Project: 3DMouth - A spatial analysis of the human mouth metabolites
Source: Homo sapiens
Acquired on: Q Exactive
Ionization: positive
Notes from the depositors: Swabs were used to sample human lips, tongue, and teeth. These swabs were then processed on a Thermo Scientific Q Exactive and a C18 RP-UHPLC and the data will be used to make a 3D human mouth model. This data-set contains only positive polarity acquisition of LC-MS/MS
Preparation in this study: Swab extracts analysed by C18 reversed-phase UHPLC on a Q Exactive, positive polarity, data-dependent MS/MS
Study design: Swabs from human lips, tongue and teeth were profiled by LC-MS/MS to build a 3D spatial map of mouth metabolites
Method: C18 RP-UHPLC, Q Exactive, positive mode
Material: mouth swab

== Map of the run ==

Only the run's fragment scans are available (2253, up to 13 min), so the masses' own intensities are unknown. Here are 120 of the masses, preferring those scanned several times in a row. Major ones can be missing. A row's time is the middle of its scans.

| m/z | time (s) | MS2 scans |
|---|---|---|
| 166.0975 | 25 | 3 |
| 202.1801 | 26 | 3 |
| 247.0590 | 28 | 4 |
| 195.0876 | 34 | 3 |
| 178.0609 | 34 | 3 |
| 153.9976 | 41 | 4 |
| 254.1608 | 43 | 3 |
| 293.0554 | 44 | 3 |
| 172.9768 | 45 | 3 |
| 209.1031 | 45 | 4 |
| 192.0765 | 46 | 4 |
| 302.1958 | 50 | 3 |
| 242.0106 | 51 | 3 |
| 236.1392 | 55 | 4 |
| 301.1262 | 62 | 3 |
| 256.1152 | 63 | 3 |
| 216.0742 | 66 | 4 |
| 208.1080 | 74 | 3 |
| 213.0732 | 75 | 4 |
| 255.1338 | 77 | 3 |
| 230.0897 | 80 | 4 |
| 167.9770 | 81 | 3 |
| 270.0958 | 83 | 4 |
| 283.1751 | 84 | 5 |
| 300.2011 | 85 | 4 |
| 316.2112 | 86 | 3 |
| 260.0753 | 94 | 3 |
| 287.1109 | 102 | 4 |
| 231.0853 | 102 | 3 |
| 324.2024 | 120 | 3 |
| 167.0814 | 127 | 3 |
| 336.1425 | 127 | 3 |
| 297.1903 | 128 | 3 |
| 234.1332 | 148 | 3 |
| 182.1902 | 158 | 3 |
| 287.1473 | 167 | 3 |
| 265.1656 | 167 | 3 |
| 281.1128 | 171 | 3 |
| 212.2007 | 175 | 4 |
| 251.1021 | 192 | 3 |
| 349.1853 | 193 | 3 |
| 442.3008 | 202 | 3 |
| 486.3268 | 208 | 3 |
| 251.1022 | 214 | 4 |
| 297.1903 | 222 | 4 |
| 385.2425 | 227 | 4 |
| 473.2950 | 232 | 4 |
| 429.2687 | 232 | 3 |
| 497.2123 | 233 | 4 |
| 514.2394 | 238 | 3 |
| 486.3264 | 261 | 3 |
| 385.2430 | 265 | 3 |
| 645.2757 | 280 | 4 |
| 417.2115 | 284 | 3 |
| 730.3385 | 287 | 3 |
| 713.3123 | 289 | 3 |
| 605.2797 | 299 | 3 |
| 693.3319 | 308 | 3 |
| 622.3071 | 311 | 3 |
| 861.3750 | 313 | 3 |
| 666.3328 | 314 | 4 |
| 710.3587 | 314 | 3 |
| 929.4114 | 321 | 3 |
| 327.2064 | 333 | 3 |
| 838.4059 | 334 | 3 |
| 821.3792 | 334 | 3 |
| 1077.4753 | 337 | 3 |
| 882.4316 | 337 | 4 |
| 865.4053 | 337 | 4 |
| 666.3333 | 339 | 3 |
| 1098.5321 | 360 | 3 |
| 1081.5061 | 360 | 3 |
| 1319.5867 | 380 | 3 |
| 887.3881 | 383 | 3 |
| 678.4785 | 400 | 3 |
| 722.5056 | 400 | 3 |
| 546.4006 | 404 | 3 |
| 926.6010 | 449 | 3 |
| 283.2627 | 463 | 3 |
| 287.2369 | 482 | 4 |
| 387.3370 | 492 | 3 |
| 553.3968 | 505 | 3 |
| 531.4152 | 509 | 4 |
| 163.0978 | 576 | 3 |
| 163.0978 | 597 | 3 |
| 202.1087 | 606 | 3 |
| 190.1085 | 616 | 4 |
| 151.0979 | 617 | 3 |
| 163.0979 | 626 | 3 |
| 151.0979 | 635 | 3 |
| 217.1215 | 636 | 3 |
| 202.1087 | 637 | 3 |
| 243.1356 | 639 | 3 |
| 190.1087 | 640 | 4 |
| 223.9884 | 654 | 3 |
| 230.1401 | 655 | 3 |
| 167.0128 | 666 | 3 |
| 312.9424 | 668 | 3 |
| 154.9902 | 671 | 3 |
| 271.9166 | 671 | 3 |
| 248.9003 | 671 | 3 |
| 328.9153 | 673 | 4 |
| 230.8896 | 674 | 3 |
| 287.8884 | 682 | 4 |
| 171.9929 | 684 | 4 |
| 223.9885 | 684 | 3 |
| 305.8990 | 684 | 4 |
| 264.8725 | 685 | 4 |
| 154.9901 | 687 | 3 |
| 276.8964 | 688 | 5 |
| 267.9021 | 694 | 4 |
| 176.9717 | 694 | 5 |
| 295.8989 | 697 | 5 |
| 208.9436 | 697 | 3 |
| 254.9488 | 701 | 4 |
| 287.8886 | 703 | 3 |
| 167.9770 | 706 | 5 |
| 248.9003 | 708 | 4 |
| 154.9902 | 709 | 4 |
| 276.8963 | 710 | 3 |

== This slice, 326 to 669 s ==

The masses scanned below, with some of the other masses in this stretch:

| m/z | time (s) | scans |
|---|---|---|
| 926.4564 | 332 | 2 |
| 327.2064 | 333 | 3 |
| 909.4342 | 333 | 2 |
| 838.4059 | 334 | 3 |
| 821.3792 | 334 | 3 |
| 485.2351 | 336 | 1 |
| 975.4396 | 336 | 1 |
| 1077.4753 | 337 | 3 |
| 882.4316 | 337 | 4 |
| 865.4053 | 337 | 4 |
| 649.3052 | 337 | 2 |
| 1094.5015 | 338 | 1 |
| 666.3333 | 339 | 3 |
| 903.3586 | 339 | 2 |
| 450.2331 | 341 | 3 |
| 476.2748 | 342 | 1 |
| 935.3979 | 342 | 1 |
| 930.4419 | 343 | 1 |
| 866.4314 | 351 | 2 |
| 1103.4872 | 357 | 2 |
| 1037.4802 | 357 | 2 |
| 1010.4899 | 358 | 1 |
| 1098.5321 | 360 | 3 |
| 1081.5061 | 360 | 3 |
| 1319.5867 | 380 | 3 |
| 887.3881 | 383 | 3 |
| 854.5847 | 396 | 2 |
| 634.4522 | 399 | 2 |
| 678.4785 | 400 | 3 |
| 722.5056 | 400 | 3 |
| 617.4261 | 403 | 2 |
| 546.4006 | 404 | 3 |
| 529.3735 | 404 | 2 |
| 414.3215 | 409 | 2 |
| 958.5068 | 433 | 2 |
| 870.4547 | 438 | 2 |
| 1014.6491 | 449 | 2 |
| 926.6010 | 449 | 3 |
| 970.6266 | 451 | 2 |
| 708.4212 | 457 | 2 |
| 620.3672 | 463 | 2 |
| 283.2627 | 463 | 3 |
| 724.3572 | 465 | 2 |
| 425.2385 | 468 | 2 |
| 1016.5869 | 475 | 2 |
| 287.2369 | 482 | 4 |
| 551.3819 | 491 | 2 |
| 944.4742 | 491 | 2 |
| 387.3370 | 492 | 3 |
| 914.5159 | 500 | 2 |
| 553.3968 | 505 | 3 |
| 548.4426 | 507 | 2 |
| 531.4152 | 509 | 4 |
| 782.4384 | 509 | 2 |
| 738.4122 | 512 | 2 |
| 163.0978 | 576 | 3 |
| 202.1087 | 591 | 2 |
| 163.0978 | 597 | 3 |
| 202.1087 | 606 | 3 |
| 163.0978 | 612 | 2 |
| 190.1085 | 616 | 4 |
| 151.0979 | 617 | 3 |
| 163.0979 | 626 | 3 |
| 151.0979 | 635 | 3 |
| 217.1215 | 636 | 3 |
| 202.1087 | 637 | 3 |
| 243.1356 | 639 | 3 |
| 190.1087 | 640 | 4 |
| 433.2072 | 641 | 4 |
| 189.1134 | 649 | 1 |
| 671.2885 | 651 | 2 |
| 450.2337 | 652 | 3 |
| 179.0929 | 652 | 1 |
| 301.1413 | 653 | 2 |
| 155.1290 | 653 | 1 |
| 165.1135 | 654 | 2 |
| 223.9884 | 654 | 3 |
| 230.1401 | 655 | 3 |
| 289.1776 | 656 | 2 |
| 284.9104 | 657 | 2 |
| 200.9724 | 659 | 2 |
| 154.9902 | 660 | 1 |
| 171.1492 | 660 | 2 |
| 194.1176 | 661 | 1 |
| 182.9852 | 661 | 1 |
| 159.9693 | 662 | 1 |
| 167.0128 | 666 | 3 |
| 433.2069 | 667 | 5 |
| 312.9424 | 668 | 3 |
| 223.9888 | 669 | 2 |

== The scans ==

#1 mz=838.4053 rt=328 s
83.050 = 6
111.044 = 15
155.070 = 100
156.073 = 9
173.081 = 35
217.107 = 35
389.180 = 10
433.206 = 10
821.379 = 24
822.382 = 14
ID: Ion C38H64NO19+, likely [M+NH4]+ of C38H60O19; structure open.
Annotated peaks: 822.382 C37H60NO19+ (CH4 lost) | 821.379 C38H61O19+ (NH3 lost) | 389.180 C18H29O9+ | 217.107 C10H17O5+ | 173.081 C8H13O4+ | 111.044 C6H7O2+ | 83.050 C5H7O+

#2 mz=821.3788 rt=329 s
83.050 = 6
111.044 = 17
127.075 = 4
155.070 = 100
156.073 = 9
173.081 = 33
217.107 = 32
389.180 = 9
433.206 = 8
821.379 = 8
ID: Elutes with scan 1, and together they fit one molecule, C38H60O19, as [M+NH4]+ there and [M+H]+ here. So this ion is probably C38H61O19+.
Annotated peaks: 821.379 C38H61O19+ (precursor) | 389.180 C18H29O9+ | 217.107 C10H17O5+ | 173.081 C8H13O4+ | 127.075 C7H11O2+ | 111.044 C6H7O2+ | 83.050 C5H7O+
Candidates for C38H60O19 [M+H]+, with the chance of each: O=C1CCCCC(=O)OCCOCCOC(=O)CCCCC(=O)OCCOC(=O)CCCCC(=O)OCCOCCOC(=O)CCCCC(=O)OCCOCCO1 (in silico), p=18% | not listed, p=82%

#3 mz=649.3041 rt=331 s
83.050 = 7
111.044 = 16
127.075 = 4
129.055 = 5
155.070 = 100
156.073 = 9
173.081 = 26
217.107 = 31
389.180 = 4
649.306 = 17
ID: Best ion formula, uncertain: C30H49O15+.
Annotated peaks: 649.306 C30H49O15+ (precursor) | 389.180 C18H29O9+ | 217.107 C10H17O5+ | 173.081 C8H13O4+ | 129.055 C6H9O3+ | 127.075 C7H11O2+ | 111.044 C6H7O2+ | 83.050 C5H7O+
Candidates for C30H48O15 [M+H]+, with the chance of each: O=C1CCCCC(=O)OCCOCCOC(=O)CCCCC(=O)OCCOCCOC(=O)CCCCC(=O)OCCOCCO1 (in silico), p=22% | not listed, p=78%

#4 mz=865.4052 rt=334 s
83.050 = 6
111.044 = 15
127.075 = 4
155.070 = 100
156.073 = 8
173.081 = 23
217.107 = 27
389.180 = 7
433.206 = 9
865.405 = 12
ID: Ion C40H65O20+, likely [M+H]+ of C40H64O20; structure open.
Annotated peaks: 865.405 C40H65O20+ (precursor) | 389.180 C18H29O9+ | 217.107 C10H17O5+ | 173.081 C8H13O4+ | 127.075 C7H11O2+ | 111.044 C6H7O2+ | 83.050 C5H7O+
Candidates for C40H64O20 [M+H]+, with the chance of each: O=C1CCCCC(=O)OCCOCCOC(=O)CCCCC(=O)OCCOCCOC(=O)CCCCC(=O)OCCOCCOC(=O)CCCCC(=O)OCCOCCO1 (in silico), p=20% | not listed, p=80%

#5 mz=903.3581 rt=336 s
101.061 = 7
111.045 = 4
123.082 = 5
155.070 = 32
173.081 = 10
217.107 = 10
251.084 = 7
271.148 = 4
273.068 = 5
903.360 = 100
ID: Elutes with scan 4, and the two masses fit one molecule, C40H64O20, as [M+H]+ there and [M+K]+ here. That would make the ion C40H64KO20+.
Annotated peaks: 903.360 C40H64KO20+ (precursor) | 217.107 C10H17O5+ | 173.081 C8H13O4+ | 123.082 C8H11O+ | 111.045 C6H7O2+ | 101.061 C5H9O2+

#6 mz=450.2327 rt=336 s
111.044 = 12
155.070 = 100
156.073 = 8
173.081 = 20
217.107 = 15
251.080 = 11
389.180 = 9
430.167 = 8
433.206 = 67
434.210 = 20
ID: [M+NH4]+ of C20H32O10, probably 1,4,7,14,17,20-hexaoxacyclohexacosane-8,13,21,26-tetrone, O=C1CCCCC(=O)OCCOCCOC(=O)CCCCC(=O)OCCOCCO1. Class: Carboxylic acids and derivatives.
Annotated peaks: 433.206 C20H33O10+ (NH3 lost) | 389.180 C18H29O9+ (C2H7NO lost) | 217.107 C10H17O5+ | 173.081 C8H13O4+ | 111.044 C6H7O2+
Candidates for C20H32O10 [M+NH4]+, with the chance of each: 1,4,7,14,17,20-hexaoxacyclohexacosane-8,13,21,26-tetrone, O=C1CCCCC(=O)OCCOCCOC(=O)CCCCC(=O)OCCOCCO1, p=73% | not listed, p=27%

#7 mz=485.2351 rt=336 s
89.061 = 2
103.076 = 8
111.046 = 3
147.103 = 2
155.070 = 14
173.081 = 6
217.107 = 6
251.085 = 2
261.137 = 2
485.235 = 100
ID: Fragments with one fitting formula: 111.046 C6H7O2+, 89.061 C4H9O2+.

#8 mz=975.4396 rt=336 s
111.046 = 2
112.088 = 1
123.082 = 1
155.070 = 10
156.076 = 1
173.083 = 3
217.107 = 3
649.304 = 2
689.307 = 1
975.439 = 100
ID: Best ion formula, uncertain: C44H72NaO22+. This ion alone may not settle the call.
Annotated peaks: 975.439 C44H72NaO22+ (precursor) | 123.082 C8H11O+ | 111.046 C6H7O2+

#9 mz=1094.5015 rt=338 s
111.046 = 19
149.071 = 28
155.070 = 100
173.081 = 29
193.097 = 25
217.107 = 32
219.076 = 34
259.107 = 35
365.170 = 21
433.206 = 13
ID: Fragments with one fitting formula: 111.046 C6H7O2+.

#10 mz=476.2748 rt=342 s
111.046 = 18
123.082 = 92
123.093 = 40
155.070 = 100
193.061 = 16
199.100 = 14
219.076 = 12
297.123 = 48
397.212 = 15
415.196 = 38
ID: Best ion formula, uncertain: C25H38N3O6+. This ion alone may not settle the call.
Annotated peaks: 397.212 C23H29N2O4+ | 219.076 C11H11N2O3+ | 193.061 C9H9N2O3+ | 123.093 C7H11N2+ | 123.082 C8H11O+ | 111.046 C6H7O2+

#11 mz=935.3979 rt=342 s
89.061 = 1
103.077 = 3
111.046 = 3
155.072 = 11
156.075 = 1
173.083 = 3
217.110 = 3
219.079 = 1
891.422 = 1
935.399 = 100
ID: Fragments with one fitting formula: 111.046 C6H7O2+, 103.077 C5H11O2+, 89.061 C4H9O2+.

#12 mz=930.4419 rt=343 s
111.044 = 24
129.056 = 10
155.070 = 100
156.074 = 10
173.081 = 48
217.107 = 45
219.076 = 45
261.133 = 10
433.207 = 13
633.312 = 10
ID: Best ion formula, uncertain: C43H68N3O19+.
Annotated peaks: 261.133 C12H21O6+ | 219.076 C11H11N2O3+ | 217.107 C10H17O5+ | 173.081 C8H13O4+ | 129.056 C6H9O3+ | 111.044 C6H7O2+

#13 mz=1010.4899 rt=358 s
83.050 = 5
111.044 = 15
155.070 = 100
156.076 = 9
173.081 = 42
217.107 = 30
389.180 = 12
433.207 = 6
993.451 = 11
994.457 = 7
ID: Best ion formula, uncertain: C46H76NO23+.
Annotated peaks: 994.457 C45H72NO23+ (CH4 lost) | 993.451 C46H73O23+ (NH3 lost) | 433.207 C20H33O10+ | 389.180 C18H29O9+ | 217.107 C10H17O5+ | 173.081 C8H13O4+ | 111.044 C6H7O2+ | 83.050 C5H7O+

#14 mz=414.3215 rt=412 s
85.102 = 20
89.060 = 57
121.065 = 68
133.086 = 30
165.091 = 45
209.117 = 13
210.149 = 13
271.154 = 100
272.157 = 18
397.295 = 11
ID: Composition C23H44NO5+; not identified further.
Annotated peaks: 397.295 C23H41O5+ (NH3 lost) | 271.154 C14H23O5+ (C9H21N lost) | 210.149 C12H20NO2+ | 209.117 C12H17O3+ | 165.091 C10H13O2+ | 121.065 C8H9O+ | 85.102 C6H13+

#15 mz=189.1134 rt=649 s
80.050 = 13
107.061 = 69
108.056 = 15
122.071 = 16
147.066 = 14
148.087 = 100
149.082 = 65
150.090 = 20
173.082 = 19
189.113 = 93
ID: Best ion formula, uncertain: C10H13N4+.
Annotated peaks: 189.113 C10H13N4+ (precursor) | 173.082 C9H9N4+ (CH4 lost) | 149.082 C7H9N4+ (C3H4 lost) | 148.087 C8H10N3+ (C2H3N lost) | 147.066 C7H7N4+ (C3H6 lost) | 122.071 C6H8N3+ (C4H5N lost) | 108.056 C5H6N3+ (C5H7N lost) | 107.061 C6H7N2+ (C4H6N2 lost) | 80.050 C5H6N+ (C5H7N3 lost)

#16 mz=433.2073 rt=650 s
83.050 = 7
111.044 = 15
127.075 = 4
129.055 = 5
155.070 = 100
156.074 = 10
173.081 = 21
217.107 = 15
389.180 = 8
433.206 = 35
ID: Tentatively 1,4,7,14,17,20-hexaoxacyclohexacosane-8,13,21,26-tetrone, O=C1CCCCC(=O)OCCOCCOC(=O)CCCCC(=O)OCCOCCO1 (C20H32O10, [M+H]+). Class: Carboxylic acids and derivatives.
Annotated peaks: 433.206 C20H33O10+ (precursor) | 389.180 C18H29O9+ (C2H4O lost) | 217.107 C10H17O5+ | 173.081 C8H13O4+ | 129.055 C6H9O3+ | 111.044 C6H7O2+ | 83.050 C5H7O+
Candidates for C20H32O10 [M+H]+, with the chance of each: 1,4,7,14,17,20-hexaoxacyclohexacosane-8,13,21,26-tetrone, O=C1CCCCC(=O)OCCOCCOC(=O)CCCCC(=O)OCCOCCO1, p=67% | not listed, p=33%

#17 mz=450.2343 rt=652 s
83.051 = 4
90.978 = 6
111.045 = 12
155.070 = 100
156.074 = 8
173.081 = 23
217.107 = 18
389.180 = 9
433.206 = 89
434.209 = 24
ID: [M+NH4]+ of C20H32O10, probably 1,4,7,14,17,20-hexaoxacyclohexacosane-8,13,21,26-tetrone, O=C1CCCCC(=O)OCCOCCOC(=O)CCCCC(=O)OCCOCCO1. Class: Carboxylic acids and derivatives.
Annotated peaks: 433.206 C20H33O10+ (NH3 lost) | 389.180 C18H29O9+ (C2H7NO lost) | 217.107 C10H17O5+ | 173.081 C8H13O4+ | 111.045 C6H7O2+ | 83.051 C5H7O+
Candidates for C20H32O10 [M+NH4]+, with the chance of each: 1,4,7,14,17,20-hexaoxacyclohexacosane-8,13,21,26-tetrone, O=C1CCCCC(=O)OCCOCCOC(=O)CCCCC(=O)OCCOCCO1, p=73% | not listed, p=27%

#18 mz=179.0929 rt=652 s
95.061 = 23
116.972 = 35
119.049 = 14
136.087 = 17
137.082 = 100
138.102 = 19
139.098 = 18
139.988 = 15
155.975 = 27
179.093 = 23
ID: Ion C8H11N4O+, likely [M+H]+ of C8H10N4O; structure open. A better scan would help confirm this.
Annotated peaks: 179.093 C8H11N4O+ (precursor) | 137.082 C6H9N4+ (C2H2O lost) | 136.087 C7H10N3+ (HNCO lost) | 95.061 C5H7N2+ (C3H4N2O lost)

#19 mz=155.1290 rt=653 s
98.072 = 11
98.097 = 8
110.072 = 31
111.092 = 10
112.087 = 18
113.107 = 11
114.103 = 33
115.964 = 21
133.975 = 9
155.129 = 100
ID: Composition C7H15N4+; not identified further.
Annotated peaks: 155.129 C7H15N4+ (precursor) | 114.103 C5H12N3+ (C2H3N lost) | 113.107 C6H13N2+ (CH2N2 lost) | 112.087 C5H10N3+ (C2H5N lost) | 111.092 C6H11N2+ (CH4N2 lost) | 110.072 C5H8N3+ (C2H7N lost) | 98.097 C6H12N+ (CH3N3 lost) | 98.072 C4H8N3+ (C3H7N lost)

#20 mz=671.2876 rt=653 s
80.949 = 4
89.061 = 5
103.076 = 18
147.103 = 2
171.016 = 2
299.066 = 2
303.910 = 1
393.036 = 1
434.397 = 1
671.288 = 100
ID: Ion C30H48NaO15+, likely [M+Na]+ of C30H48O15; structure open. This ion alone may not settle the call.
Annotated peaks: 671.288 C30H48NaO15+ (precursor) | 147.103 C7H15O3+ | 103.076 C5H11O2+ | 89.061 C4H9O2+

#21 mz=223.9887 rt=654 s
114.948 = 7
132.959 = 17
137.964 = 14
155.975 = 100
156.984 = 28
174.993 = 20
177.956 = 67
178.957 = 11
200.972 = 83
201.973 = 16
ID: Reads as inorganic or metal-containing ion.

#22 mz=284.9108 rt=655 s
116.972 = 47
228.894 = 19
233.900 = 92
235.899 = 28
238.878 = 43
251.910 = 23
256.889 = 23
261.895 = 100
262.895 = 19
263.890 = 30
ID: Reads as inorganic or metal-containing ion.

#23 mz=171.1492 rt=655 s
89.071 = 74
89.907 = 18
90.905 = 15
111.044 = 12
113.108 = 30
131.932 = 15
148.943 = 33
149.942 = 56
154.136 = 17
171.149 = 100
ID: Ion C9H19N2O+, likely [M+H]+ of C9H18N2O; structure open.

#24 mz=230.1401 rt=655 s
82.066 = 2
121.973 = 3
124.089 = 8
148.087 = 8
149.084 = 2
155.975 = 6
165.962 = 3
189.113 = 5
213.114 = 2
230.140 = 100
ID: Best ion formula, uncertain: C12H16N5+. Class: Diazines.
Annotated peaks: 230.140 C12H16N5+ (precursor) | 213.114 C12H13N4+ (NH3 lost) | 189.113 C10H13N4+ (C2H3N lost) | 148.087 C8H10N3+ (C4H6N2 lost) | 124.089 C6H10N3+ (C6H6N2 lost) | 82.066 C5H8N+ (C7H8N4 lost)

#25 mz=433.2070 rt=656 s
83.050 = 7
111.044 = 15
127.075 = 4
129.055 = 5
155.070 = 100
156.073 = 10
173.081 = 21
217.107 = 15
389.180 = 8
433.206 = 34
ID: Tentatively 1,4,7,14,17,20-hexaoxacyclohexacosane-8,13,21,26-tetrone, O=C1CCCCC(=O)OCCOCCOC(=O)CCCCC(=O)OCCOCCO1 (C20H32O10, [M+H]+). Class: Carboxylic acids and derivatives.
Annotated peaks: 433.206 C20H33O10+ (precursor) | 389.180 C18H29O9+ (C2H4O lost) | 217.107 C10H17O5+ | 173.081 C8H13O4+ | 129.055 C6H9O3+ | 127.075 C7H11O2+ | 111.044 C6H7O2+ | 83.050 C5H7O+
Candidates for C20H32O10 [M+H]+, with the chance of each: 1,4,7,14,17,20-hexaoxacyclohexacosane-8,13,21,26-tetrone, O=C1CCCCC(=O)OCCOCCOC(=O)CCCCC(=O)OCCOCCO1, p=67% | not listed, p=33%

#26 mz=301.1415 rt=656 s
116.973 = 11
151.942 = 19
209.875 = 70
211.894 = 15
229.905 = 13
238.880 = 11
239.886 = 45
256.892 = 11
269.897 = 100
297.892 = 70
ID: Best ion formula, uncertain: C16H22NaO4+. This ion alone may not settle the call. Some main peaks are unassigned, so the spectrum may be mixed.

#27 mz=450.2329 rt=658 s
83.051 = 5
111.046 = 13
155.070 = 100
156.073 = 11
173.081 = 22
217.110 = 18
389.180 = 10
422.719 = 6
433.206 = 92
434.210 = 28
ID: [M+NH4]+ of C20H32O10, probably 1,4,7,14,17,20-hexaoxacyclohexacosane-8,13,21,26-tetrone, O=C1CCCCC(=O)OCCOCCOC(=O)CCCCC(=O)OCCOCCO1. Class: Carboxylic acids and derivatives.
Annotated peaks: 433.206 C20H33O10+ (NH3 lost) | 389.180 C18H29O9+ (C2H7NO lost) | 173.081 C8H13O4+ | 111.046 C6H7O2+ | 83.051 C5H7O+
Candidates for C20H32O10 [M+NH4]+, with the chance of each: 1,4,7,14,17,20-hexaoxacyclohexacosane-8,13,21,26-tetrone, O=C1CCCCC(=O)OCCOCCOC(=O)CCCCC(=O)OCCOCCO1, p=74% | not listed, p=26%

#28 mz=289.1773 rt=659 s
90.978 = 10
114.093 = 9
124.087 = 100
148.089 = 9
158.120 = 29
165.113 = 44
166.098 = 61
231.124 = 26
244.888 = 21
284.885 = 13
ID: Ion C14H21N6O+, likely [M+H]+ of C14H20N6O; structure open. A better scan would help confirm this.
Annotated peaks: 231.124 C12H15N4O+ (C2H6N2 lost) | 166.098 C8H12N3O+ (C6H9N3 lost) | 165.113 C8H13N4+ (C6H8N2O lost) | 124.087 C6H10N3+ (C8H11N3O lost) | 114.093 C6H12NO+ (C8H9N5 lost)

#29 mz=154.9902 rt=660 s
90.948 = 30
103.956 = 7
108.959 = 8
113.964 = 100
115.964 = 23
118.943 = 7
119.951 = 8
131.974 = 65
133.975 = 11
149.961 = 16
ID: Reads as inorganic or metal-containing ion.

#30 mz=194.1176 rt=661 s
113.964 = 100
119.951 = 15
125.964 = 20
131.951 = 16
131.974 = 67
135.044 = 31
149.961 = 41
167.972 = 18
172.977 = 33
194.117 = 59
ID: Composition C11H16NO2+; not identified further. A better scan would help confirm this. Some main peaks are unassigned, so the spectrum may be mixed.

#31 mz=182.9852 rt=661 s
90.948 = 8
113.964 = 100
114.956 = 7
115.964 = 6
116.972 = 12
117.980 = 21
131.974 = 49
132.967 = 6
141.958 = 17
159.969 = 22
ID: Reads as inorganic or metal-containing ion.

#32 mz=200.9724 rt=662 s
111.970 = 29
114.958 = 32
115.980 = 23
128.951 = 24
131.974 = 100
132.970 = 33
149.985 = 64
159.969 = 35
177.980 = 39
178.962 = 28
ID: Reads as inorganic or metal-containing ion.

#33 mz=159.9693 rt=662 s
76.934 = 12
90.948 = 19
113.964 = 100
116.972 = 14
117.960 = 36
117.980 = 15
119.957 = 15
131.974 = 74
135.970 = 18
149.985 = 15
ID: Reads as inorganic or metal-containing ion.

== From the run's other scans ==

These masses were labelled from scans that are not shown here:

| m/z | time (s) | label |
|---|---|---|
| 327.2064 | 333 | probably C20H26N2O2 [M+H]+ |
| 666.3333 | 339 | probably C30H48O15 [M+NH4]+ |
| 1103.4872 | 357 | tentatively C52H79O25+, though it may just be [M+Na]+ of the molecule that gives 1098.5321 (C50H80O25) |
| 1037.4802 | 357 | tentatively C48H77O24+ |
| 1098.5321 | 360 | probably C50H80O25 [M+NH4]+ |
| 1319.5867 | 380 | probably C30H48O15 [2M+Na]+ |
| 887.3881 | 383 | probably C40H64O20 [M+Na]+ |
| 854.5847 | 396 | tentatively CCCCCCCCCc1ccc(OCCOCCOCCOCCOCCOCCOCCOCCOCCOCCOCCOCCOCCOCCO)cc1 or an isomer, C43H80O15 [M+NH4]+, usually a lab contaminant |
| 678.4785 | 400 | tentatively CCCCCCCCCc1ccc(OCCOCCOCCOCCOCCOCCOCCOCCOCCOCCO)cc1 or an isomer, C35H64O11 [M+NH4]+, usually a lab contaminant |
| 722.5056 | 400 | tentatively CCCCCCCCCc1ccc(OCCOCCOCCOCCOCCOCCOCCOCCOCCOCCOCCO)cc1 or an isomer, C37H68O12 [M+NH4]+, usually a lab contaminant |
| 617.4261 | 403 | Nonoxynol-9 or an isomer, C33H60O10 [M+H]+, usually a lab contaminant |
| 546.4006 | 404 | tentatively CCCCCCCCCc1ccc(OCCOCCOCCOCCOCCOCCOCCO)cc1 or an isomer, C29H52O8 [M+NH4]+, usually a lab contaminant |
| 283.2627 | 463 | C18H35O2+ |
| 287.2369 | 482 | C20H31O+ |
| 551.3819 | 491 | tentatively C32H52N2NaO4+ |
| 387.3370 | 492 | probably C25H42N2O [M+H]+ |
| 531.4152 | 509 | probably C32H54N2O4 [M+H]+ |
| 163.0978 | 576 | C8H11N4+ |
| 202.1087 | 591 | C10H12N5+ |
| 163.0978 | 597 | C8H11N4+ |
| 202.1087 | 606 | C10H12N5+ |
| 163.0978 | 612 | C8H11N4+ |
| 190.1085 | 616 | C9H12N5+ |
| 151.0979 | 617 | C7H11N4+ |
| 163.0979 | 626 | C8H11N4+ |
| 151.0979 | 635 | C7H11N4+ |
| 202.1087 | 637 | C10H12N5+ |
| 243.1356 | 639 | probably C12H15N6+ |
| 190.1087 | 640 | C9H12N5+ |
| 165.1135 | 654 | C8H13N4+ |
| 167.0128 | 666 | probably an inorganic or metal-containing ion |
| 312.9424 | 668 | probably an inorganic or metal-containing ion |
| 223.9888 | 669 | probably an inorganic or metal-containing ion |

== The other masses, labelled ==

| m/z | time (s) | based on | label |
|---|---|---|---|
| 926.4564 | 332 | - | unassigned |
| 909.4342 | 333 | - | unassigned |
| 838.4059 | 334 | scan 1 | probably C38H60O19 [M+NH4]+ |
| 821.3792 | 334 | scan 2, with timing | probably [M+H]+ of the molecule that gives 838.4059 (C38H60O19) |
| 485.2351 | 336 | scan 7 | unassigned |
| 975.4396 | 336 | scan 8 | tentatively C44H72NaO22+ |
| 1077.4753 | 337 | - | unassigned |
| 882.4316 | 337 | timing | probably [M+NH4]+ of the molecule that gives 865.4053 (C40H64O20) |
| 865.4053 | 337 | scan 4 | probably C40H64O20 [M+H]+ |
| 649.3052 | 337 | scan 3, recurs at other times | tentatively C30H49O15+ (perhaps background, or a peak's tail) |
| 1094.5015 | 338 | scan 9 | unassigned |
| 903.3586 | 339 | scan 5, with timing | probably [M+K]+ of the molecule that gives 865.4053 (C40H64O20) |
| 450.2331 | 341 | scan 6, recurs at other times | likely 1,4,7,14,17,20-hexaoxacyclohexacosane-8,13,21,26-tetrone, C20H32O10 [M+NH4]+, usually a lab contaminant (perhaps background, or a peak's tail) |
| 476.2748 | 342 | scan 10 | tentatively C25H38N3O6+ |
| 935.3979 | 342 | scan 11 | unassigned |
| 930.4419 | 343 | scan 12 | tentatively C43H68N3O19+ |
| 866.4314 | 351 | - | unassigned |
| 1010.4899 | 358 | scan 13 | tentatively C46H76NO23+ |
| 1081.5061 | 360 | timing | probably [M+H]+ of the molecule that gives 1098.5321 (C50H80O25) |
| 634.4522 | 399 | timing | probably [M+NH4]+ of the molecule that gives 617.4261 (Nonoxynol-9 or an isomer), usually a lab contaminant |
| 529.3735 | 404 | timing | probably [M+H]+ of the molecule that gives 546.4006 (tentatively CCCCCCCCCc1ccc(OCCOCCOCCOCCOCCOCCOCCO)cc1 or an isomer), usually a lab contaminant |
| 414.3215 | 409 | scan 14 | C23H44NO5+, in a PEG-type series, so probably a contaminant |
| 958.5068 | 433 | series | probably an ethoxylated polymer, in a series with steps of C2H4O |
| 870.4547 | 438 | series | probably an ethoxylated polymer, in a series with steps of C2H4O |
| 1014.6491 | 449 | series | probably an ethoxylated polymer, in a series with steps of C2H4O |
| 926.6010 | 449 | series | probably an ethoxylated polymer, in a series with steps of C2H4O |
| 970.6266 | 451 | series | probably an ethoxylated polymer, in a series with steps of C2H4O |
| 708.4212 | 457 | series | probably an ethoxylated polymer, in a series with steps of C2H4O |
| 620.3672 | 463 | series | probably an ethoxylated polymer, in a series with steps of C2H4O |
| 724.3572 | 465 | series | probably an ethoxylated polymer, in a series with steps of C2H4O |
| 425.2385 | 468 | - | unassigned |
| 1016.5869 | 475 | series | probably an ethoxylated polymer, in a series with steps of C2H4O |
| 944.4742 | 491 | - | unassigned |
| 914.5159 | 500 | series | probably an ethoxylated polymer, in a series with steps of C2H4O |
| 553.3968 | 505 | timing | probably [M+Na]+ of the molecule that gives 531.4152 (C32H54N2O4) |
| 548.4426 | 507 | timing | probably [M+NH4]+ of the molecule that gives 531.4152 (C32H54N2O4) |
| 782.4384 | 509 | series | probably an ethoxylated polymer, in a series with steps of C2H4O |
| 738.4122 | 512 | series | probably an ethoxylated polymer, in a series with steps of C2H4O |
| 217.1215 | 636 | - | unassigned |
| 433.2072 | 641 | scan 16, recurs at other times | tentatively 1,4,7,14,17,20-hexaoxacyclohexacosane-8,13,21,26-tetrone, C20H32O10 [M+H]+, usually a lab contaminant (perhaps background, or a peak's tail) |
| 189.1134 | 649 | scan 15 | tentatively C10H13N4+ |
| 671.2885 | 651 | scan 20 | probably C30H48O15 [M+Na]+ |
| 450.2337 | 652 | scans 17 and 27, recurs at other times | likely 1,4,7,14,17,20-hexaoxacyclohexacosane-8,13,21,26-tetrone, C20H32O10 [M+NH4]+, usually a lab contaminant (perhaps background, or a peak's tail) |
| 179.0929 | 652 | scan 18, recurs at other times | probably C8H10N4O [M+H]+ (perhaps background, or a peak's tail) |
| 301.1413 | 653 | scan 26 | tentatively C16H22NaO4+ (the spectrum may be mixed) |
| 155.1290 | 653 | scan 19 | C7H15N4+ |
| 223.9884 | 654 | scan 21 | probably an inorganic or metal-containing ion |
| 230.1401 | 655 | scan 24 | tentatively C12H16N5+ |
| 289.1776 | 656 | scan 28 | probably C14H20N6O [M+H]+ |
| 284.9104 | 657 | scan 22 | probably an inorganic or metal-containing ion |
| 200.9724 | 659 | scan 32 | probably an inorganic or metal-containing ion |
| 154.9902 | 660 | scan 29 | probably an inorganic or metal-containing ion |
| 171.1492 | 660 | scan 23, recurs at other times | probably C9H18N2O [M+H]+ (perhaps background, or a peak's tail) |
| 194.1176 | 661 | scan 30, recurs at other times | probably C11H16NO2+ (the spectrum may be mixed) (perhaps background, or a peak's tail) |
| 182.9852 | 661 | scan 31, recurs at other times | probably an inorganic or metal-containing ion (perhaps background, or a peak's tail) |
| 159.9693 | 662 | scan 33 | probably an inorganic or metal-containing ion |
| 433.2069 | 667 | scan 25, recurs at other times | tentatively 1,4,7,14,17,20-hexaoxacyclohexacosane-8,13,21,26-tetrone, C20H32O10 [M+H]+, usually a lab contaminant (perhaps background, or a peak's tail) |

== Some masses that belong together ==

- At 334 s, 2 masses probably come from one molecule, C38H60O19: 838.4059 [M+NH4]+ and 821.3792 [M+H]+.
- At 337 s, 3 masses probably come from one molecule, C40H64O20: 865.4053 [M+H]+, 882.4316 [M+NH4]+ and 903.3586 [M+K]+.
- At 360 s, 2 masses probably come from one molecule, C50H80O25: 1098.5321 [M+NH4]+ and 1081.5061 [M+H]+.
- At 403 s, 2 masses probably come from one molecule, Nonoxynol-9 or an isomer (C33H60O10), usually a lab contaminant: 617.4261 [M+H]+ and 634.4522 [M+NH4]+.
- At 404 s, 2 masses probably come from one molecule, tentatively CCCCCCCCCc1ccc(OCCOCCOCCOCCOCCOCCOCCO)cc1 or an isomer (C29H52O8), usually a lab contaminant: 546.4006 [M+NH4]+ and 529.3735 [M+H]+.
- At 509 s, 3 masses probably come from one molecule, C32H54N2O4: 531.4152 [M+H]+, 553.3968 [M+Na]+ and 548.4426 [M+NH4]+.